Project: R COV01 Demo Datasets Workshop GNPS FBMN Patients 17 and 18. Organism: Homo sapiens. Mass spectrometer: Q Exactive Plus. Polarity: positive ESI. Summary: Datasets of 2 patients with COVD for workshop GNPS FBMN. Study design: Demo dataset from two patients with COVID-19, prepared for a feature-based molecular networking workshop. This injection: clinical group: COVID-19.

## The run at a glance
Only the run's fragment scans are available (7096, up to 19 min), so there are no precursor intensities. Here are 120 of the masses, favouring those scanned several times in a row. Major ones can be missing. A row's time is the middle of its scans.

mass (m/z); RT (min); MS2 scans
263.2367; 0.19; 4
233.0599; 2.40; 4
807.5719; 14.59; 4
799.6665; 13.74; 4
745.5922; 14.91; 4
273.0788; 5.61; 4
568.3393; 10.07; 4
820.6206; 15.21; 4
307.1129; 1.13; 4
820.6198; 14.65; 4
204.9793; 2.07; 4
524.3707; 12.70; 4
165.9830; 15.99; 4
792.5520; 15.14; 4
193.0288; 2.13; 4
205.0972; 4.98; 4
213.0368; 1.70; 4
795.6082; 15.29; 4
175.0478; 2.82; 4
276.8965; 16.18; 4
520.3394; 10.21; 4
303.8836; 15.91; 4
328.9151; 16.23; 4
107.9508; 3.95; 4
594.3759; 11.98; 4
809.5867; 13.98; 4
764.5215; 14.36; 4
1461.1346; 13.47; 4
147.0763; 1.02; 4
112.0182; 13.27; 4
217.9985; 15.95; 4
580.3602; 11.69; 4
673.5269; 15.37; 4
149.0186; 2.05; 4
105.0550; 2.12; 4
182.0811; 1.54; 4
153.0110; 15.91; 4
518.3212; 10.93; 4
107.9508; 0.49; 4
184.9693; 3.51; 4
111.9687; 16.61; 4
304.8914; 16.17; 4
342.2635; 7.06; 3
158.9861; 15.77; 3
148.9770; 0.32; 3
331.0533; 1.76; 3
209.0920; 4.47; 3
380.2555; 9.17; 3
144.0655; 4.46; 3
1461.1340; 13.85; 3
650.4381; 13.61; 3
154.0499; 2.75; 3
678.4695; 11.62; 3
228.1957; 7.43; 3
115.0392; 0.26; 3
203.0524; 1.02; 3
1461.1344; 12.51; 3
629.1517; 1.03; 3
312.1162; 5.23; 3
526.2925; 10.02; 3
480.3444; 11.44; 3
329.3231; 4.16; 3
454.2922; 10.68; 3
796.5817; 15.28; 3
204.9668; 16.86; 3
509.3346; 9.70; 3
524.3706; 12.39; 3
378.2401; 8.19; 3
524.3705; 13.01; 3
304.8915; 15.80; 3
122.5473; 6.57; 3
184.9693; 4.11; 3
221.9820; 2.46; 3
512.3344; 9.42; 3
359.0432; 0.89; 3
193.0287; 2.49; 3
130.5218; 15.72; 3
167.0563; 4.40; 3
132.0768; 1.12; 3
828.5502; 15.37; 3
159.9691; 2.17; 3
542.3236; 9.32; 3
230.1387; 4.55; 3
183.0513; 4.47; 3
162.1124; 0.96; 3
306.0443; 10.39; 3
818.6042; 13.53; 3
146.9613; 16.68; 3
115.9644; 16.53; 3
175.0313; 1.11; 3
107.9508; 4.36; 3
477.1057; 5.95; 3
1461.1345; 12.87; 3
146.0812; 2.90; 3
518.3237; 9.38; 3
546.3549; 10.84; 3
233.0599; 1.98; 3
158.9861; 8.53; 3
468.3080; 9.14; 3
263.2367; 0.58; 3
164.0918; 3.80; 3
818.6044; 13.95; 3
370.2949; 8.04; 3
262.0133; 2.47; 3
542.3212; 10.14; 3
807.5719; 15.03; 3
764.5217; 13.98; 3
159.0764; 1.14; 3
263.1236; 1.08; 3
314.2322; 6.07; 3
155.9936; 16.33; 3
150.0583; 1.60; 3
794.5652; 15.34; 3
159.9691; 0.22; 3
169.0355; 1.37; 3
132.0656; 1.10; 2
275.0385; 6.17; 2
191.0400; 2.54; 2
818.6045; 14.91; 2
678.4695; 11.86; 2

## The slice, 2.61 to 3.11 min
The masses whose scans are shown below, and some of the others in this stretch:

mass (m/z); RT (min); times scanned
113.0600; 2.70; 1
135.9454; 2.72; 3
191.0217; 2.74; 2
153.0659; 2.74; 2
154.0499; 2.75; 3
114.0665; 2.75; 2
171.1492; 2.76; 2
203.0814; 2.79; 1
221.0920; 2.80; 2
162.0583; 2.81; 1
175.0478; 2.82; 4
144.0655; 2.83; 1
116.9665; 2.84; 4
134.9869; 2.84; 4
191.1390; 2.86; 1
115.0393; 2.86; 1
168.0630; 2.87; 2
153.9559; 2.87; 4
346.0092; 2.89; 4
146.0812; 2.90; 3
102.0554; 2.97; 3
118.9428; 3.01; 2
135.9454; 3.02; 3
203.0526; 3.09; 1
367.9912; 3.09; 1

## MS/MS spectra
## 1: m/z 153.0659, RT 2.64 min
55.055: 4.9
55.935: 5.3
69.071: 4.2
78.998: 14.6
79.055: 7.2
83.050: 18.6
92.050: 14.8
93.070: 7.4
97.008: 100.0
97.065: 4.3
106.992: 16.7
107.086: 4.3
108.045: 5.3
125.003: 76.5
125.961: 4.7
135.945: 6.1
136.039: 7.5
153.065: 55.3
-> Ion formula C7H9N2O2+; adduct and structure open. Some main peaks are unassigned, so the spectrum may be mixed.

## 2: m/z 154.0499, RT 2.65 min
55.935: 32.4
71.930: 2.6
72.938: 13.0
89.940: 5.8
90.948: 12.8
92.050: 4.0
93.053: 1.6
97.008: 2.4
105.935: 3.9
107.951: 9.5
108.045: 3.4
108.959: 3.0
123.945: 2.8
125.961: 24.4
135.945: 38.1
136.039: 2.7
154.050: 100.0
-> Best ion formula, uncertain: C7H8NO3+.

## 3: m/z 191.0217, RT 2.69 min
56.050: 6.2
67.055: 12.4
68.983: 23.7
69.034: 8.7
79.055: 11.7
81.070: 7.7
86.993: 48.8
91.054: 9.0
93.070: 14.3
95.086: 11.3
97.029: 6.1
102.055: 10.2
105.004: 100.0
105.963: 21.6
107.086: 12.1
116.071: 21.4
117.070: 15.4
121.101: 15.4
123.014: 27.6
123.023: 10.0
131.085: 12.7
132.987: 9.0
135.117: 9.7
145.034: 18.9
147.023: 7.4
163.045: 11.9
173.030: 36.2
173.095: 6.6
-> Best ion formula, uncertain: C7H8KN2O2+. Another ion of the same compound would help confirm this. Some main peaks are unassigned, so the spectrum may be mixed.

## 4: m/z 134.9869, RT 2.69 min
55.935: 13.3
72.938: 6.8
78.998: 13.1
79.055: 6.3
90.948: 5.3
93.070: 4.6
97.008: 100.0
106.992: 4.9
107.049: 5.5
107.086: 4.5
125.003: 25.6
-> Formula: undetermined. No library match.

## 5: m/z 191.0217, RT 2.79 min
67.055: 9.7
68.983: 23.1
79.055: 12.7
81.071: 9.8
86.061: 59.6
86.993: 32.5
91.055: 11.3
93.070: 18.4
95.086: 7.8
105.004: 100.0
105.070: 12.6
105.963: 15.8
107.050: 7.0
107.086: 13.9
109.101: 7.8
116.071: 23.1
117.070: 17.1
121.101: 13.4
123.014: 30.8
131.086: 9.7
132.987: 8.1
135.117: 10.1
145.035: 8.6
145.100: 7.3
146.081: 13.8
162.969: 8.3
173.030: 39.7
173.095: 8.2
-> Best ion formula, uncertain: C7H8KN2O2+. Another ion of the same compound would help confirm this. Some main peaks are unassigned, so the spectrum may be mixed.

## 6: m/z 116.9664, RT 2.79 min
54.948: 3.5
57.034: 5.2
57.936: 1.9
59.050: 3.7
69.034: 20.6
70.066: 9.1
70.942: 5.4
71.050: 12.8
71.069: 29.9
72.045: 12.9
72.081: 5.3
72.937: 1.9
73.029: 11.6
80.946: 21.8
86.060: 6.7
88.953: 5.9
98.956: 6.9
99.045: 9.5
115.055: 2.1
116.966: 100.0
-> Precursor loses H2O to 98.956, 2 H2O to 80.946. Formula: undetermined. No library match.

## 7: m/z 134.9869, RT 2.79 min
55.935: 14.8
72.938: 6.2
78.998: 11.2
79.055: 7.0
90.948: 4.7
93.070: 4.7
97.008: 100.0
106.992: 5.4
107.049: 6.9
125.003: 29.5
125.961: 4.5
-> Formula: undetermined. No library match.

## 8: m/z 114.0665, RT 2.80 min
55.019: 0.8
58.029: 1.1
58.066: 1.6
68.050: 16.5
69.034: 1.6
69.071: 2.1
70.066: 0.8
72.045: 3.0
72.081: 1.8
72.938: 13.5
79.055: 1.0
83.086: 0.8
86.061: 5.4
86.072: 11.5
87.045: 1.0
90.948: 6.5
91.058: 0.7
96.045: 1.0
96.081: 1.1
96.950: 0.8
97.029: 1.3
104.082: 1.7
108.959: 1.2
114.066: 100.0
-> Best ion formula, uncertain: C4H8N3O+.

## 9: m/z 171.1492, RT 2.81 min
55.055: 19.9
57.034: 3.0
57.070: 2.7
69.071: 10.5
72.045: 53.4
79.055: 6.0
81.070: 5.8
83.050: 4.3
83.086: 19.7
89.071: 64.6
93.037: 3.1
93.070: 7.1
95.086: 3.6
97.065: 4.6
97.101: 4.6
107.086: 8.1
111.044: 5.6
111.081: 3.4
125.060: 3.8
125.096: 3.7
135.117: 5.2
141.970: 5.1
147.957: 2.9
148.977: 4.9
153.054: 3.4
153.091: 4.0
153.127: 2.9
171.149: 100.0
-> Fragments with one fitting formula: 111.081 C7H11O+, 97.101 C7H13+, 97.065 C6H9O+, 95.086 C7H11+, 89.071 C3H9N2O+, 83.086 C6H11+, 83.050 C5H7O+, 81.070 C6H9+, 72.045 C3H6NO+, 69.071 C5H9+. Formula: undetermined. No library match.

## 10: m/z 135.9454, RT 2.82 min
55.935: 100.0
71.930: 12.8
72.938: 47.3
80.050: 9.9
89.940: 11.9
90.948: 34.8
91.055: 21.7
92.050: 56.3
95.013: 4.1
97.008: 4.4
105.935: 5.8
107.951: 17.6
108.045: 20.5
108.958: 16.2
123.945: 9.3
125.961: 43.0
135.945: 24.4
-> Likely inorganic or metal-containing ion. Confidence 0.80.

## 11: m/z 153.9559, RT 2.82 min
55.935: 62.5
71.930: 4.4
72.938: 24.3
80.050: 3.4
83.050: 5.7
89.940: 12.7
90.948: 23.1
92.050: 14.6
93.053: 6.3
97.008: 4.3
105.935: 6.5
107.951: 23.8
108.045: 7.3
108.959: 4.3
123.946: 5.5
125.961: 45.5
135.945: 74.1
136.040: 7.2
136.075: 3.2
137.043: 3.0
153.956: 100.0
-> Probably not a sample metabolite as such: iron adduct ion, FeC2H5NO2Na+. Confidence 0.97.

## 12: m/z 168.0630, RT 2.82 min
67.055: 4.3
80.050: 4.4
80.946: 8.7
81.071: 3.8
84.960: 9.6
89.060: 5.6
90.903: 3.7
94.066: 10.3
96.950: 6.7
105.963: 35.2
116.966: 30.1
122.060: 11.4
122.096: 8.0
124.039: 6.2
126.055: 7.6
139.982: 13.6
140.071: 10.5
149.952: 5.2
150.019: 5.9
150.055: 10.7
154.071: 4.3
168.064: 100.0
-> Ion formula C6H11NNaO3+; adduct and structure open. Another ion of the same compound would help confirm this.

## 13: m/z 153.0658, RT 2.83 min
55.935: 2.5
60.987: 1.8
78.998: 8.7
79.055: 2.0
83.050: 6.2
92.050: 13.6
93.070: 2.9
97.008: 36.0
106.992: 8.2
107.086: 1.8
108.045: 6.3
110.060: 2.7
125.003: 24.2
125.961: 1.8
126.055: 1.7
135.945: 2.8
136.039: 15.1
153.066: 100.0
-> Ion formula C7H9N2O2+; adduct and structure open.

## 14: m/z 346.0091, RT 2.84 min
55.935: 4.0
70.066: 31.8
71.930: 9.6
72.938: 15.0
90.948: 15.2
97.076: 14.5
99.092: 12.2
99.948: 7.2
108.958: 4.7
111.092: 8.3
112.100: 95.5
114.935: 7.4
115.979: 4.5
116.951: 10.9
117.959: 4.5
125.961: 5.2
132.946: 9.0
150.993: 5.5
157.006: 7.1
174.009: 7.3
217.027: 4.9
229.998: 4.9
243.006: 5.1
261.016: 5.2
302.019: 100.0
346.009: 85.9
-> Probably not a sample metabolite as such: iron adduct ion, FeC10H14N2O8+. Confidence 0.67.

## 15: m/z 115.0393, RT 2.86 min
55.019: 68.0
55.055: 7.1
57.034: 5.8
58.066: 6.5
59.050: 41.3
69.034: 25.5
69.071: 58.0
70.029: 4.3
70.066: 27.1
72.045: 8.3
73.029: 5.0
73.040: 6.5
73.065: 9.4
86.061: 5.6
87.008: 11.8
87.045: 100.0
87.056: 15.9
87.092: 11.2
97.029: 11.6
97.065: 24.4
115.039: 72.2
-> Precursor loses CO to 87.045, C2H4 to 87.008, CH2O2 to 69.034, C2H4O2 to 55.019. Fragments with one fitting formula: 97.029 C5H5O2+, 87.045 C4H7O2+, 87.008 C3H3O3+, 73.040 C2H5N2O+, 69.034 C4H5O+. Formula: undetermined. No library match.

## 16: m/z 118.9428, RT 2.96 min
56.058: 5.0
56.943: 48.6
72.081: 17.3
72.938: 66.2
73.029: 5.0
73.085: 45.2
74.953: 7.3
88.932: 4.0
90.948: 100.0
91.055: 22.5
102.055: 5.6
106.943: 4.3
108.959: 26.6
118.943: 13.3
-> Likely inorganic or metal-containing ion. Confidence 0.80.

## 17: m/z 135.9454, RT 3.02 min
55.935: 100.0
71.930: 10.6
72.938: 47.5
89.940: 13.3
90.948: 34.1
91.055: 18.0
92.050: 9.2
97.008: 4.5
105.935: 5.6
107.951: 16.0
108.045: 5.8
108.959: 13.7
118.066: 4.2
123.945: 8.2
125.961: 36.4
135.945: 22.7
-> Likely inorganic or metal-containing ion. Confidence 0.80.

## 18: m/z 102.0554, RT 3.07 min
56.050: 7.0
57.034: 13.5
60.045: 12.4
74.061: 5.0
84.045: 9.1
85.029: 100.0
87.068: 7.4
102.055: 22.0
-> C4H8NO2+; most likely C4H7NO2 as [M+H]+. No structure assigned. Confidence 0.74.
Ranked candidates for C4H7NO2 [M+H]+: Acetoacetamide, CC(=O)CC(N)=O 0.26; other 0.74
Peak formulas, by exact mass: 56.050 = C3H6N+ (CH2O2 lost); 57.034 = C3H5O+ (CH3NO lost); 60.045 = C2H6NO+ (C2H2O lost); 74.061 = C3H8NO+ (CO lost); 84.045 = C4H6NO+ (H2O lost); 85.029 = C4H5O2+ (NH3 lost); 102.055 = precursor

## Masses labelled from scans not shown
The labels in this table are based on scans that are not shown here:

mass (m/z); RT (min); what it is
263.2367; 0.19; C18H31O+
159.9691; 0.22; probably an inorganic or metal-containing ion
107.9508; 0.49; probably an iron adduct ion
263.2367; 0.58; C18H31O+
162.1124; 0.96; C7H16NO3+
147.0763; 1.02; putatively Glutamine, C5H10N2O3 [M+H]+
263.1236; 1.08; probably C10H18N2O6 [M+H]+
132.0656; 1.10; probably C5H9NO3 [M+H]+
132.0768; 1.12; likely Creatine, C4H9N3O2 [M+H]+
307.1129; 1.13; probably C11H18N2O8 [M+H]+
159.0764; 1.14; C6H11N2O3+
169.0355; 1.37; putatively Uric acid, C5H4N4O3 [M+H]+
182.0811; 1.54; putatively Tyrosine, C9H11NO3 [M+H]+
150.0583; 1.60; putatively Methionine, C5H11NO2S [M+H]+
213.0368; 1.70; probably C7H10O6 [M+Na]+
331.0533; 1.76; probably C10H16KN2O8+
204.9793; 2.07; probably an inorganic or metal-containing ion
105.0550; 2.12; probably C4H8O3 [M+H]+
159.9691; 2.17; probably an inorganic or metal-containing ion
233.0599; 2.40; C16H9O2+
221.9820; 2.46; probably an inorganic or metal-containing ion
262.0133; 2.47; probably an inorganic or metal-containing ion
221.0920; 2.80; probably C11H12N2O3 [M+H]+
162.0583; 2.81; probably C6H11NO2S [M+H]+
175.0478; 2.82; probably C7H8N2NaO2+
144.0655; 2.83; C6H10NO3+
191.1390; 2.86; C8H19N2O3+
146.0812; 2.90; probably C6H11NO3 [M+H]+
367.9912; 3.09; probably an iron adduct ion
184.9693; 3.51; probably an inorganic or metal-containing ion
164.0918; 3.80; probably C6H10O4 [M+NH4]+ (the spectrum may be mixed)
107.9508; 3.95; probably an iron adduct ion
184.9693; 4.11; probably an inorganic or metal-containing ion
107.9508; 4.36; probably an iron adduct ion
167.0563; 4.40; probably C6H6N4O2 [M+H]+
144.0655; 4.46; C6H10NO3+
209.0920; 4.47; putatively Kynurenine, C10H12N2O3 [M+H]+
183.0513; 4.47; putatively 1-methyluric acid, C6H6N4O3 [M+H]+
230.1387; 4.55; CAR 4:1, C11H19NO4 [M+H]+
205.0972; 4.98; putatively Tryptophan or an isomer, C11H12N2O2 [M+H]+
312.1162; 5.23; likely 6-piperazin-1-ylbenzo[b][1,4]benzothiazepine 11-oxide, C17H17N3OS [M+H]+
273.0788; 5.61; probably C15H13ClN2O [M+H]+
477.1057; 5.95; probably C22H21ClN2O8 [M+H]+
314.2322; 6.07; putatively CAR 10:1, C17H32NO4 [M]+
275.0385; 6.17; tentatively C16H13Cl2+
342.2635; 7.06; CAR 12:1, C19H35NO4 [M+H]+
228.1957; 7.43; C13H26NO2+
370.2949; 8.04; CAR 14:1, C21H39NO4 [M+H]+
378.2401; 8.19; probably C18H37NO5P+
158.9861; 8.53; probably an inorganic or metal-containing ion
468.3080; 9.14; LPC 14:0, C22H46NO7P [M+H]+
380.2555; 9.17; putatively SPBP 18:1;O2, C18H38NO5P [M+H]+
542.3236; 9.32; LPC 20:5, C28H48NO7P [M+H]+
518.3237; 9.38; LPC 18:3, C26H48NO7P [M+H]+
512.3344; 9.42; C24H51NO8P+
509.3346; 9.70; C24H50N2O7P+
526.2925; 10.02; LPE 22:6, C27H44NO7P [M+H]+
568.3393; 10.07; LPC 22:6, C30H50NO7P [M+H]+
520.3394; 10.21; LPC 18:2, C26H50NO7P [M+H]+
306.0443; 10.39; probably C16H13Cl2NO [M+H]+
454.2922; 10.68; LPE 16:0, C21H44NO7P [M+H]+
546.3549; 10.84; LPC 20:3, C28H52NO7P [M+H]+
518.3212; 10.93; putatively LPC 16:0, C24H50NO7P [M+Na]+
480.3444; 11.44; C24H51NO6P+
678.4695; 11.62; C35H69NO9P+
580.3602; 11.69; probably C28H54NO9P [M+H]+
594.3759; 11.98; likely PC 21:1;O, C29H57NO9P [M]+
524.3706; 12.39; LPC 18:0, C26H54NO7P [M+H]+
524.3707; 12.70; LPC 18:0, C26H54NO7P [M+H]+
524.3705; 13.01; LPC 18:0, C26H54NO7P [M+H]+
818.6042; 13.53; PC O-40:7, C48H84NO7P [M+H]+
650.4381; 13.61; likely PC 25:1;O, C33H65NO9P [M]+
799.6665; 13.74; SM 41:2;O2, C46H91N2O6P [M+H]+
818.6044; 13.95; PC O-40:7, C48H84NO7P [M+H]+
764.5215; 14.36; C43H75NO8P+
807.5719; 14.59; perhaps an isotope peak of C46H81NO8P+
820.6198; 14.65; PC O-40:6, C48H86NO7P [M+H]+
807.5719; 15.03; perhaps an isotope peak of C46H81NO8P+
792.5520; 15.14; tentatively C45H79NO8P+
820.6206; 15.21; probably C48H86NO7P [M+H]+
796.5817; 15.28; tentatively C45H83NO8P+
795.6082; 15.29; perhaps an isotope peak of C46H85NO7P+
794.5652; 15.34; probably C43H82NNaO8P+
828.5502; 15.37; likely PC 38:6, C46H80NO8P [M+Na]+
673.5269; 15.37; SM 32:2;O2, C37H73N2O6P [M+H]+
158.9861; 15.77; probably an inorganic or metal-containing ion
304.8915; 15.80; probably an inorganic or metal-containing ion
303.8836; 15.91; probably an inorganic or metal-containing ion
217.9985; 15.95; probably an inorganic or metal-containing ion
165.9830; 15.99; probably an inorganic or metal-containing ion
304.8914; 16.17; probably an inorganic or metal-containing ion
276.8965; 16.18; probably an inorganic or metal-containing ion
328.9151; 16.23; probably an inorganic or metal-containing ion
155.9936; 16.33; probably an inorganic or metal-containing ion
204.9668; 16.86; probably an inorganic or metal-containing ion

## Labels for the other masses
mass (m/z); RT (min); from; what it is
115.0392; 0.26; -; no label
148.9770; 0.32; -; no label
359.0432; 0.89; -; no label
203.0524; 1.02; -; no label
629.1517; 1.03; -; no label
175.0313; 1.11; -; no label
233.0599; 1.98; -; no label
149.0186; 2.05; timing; probably [M+2Na-H]+ of the molecule that gives 105.0550 (C4H8O3)
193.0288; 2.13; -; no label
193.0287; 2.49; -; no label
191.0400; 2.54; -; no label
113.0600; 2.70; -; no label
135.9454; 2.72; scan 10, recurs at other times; probably an inorganic or metal-containing ion (perhaps background, or a peak's tail)
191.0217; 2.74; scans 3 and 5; tentatively C7H8KN2O2+ (the spectrum may be mixed)
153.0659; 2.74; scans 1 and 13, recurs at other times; probably C7H9N2O2+ (the spectrum may be mixed) (perhaps background, or a peak's tail)
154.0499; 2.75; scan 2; tentatively C7H8NO3+
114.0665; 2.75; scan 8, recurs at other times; tentatively C4H8N3O+ (perhaps background, or a peak's tail)
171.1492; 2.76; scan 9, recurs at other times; no label (perhaps background, or a peak's tail)
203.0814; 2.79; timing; probably [M+H-H2O]+ of the molecule that gives 221.0920 (C11H12N2O3)
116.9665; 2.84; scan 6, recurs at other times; no label (perhaps background, or a peak's tail)
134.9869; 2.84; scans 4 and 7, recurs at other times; no label (perhaps background, or a peak's tail)
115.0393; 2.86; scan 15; no label
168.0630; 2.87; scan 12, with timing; probably [M+Na]+ of the molecule that gives 146.0812 (C6H11NO3)
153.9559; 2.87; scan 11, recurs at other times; probably an iron adduct ion (perhaps background, or a peak's tail)
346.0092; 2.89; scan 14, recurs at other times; probably an iron adduct ion (perhaps background, or a peak's tail)
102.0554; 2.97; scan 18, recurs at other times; probably C4H7NO2 [M+H]+ (perhaps background, or a peak's tail)
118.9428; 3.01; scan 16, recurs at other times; probably an inorganic or metal-containing ion (perhaps background, or a peak's tail)
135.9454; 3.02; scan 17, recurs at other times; probably an inorganic or metal-containing ion (perhaps background, or a peak's tail)
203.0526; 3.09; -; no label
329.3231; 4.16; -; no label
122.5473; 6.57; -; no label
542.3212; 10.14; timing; probably [M+Na]+ of the molecule that gives 520.3394 (LPC 18:2)
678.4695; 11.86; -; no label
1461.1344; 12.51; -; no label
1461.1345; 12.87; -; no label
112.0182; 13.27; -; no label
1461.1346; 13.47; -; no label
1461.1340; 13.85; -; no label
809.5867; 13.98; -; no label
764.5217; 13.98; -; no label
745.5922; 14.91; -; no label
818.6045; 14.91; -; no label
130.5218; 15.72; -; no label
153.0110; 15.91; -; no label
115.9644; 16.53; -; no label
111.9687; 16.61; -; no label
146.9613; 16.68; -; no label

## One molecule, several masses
- At 2.12 min, 2 masses probably come from one molecule, C4H8O3: 105.0550 [M+H]+ and 149.0186 [M+2Na-H]+.
- At 2.80 min, 2 masses probably come from one molecule, C11H12N2O3: 221.0920 [M+H]+ and 203.0814 [M+H-H2O]+.
- At 2.90 min, 2 masses probably come from one molecule, C6H11NO3: 146.0812 [M+H]+ and 168.0630 [M+Na]+.
- At 10.21 min, 2 masses probably come from one molecule, LPC 18:2 (C26H50NO7P): 520.3394 [M+H]+ and 542.3212 [M+Na]+.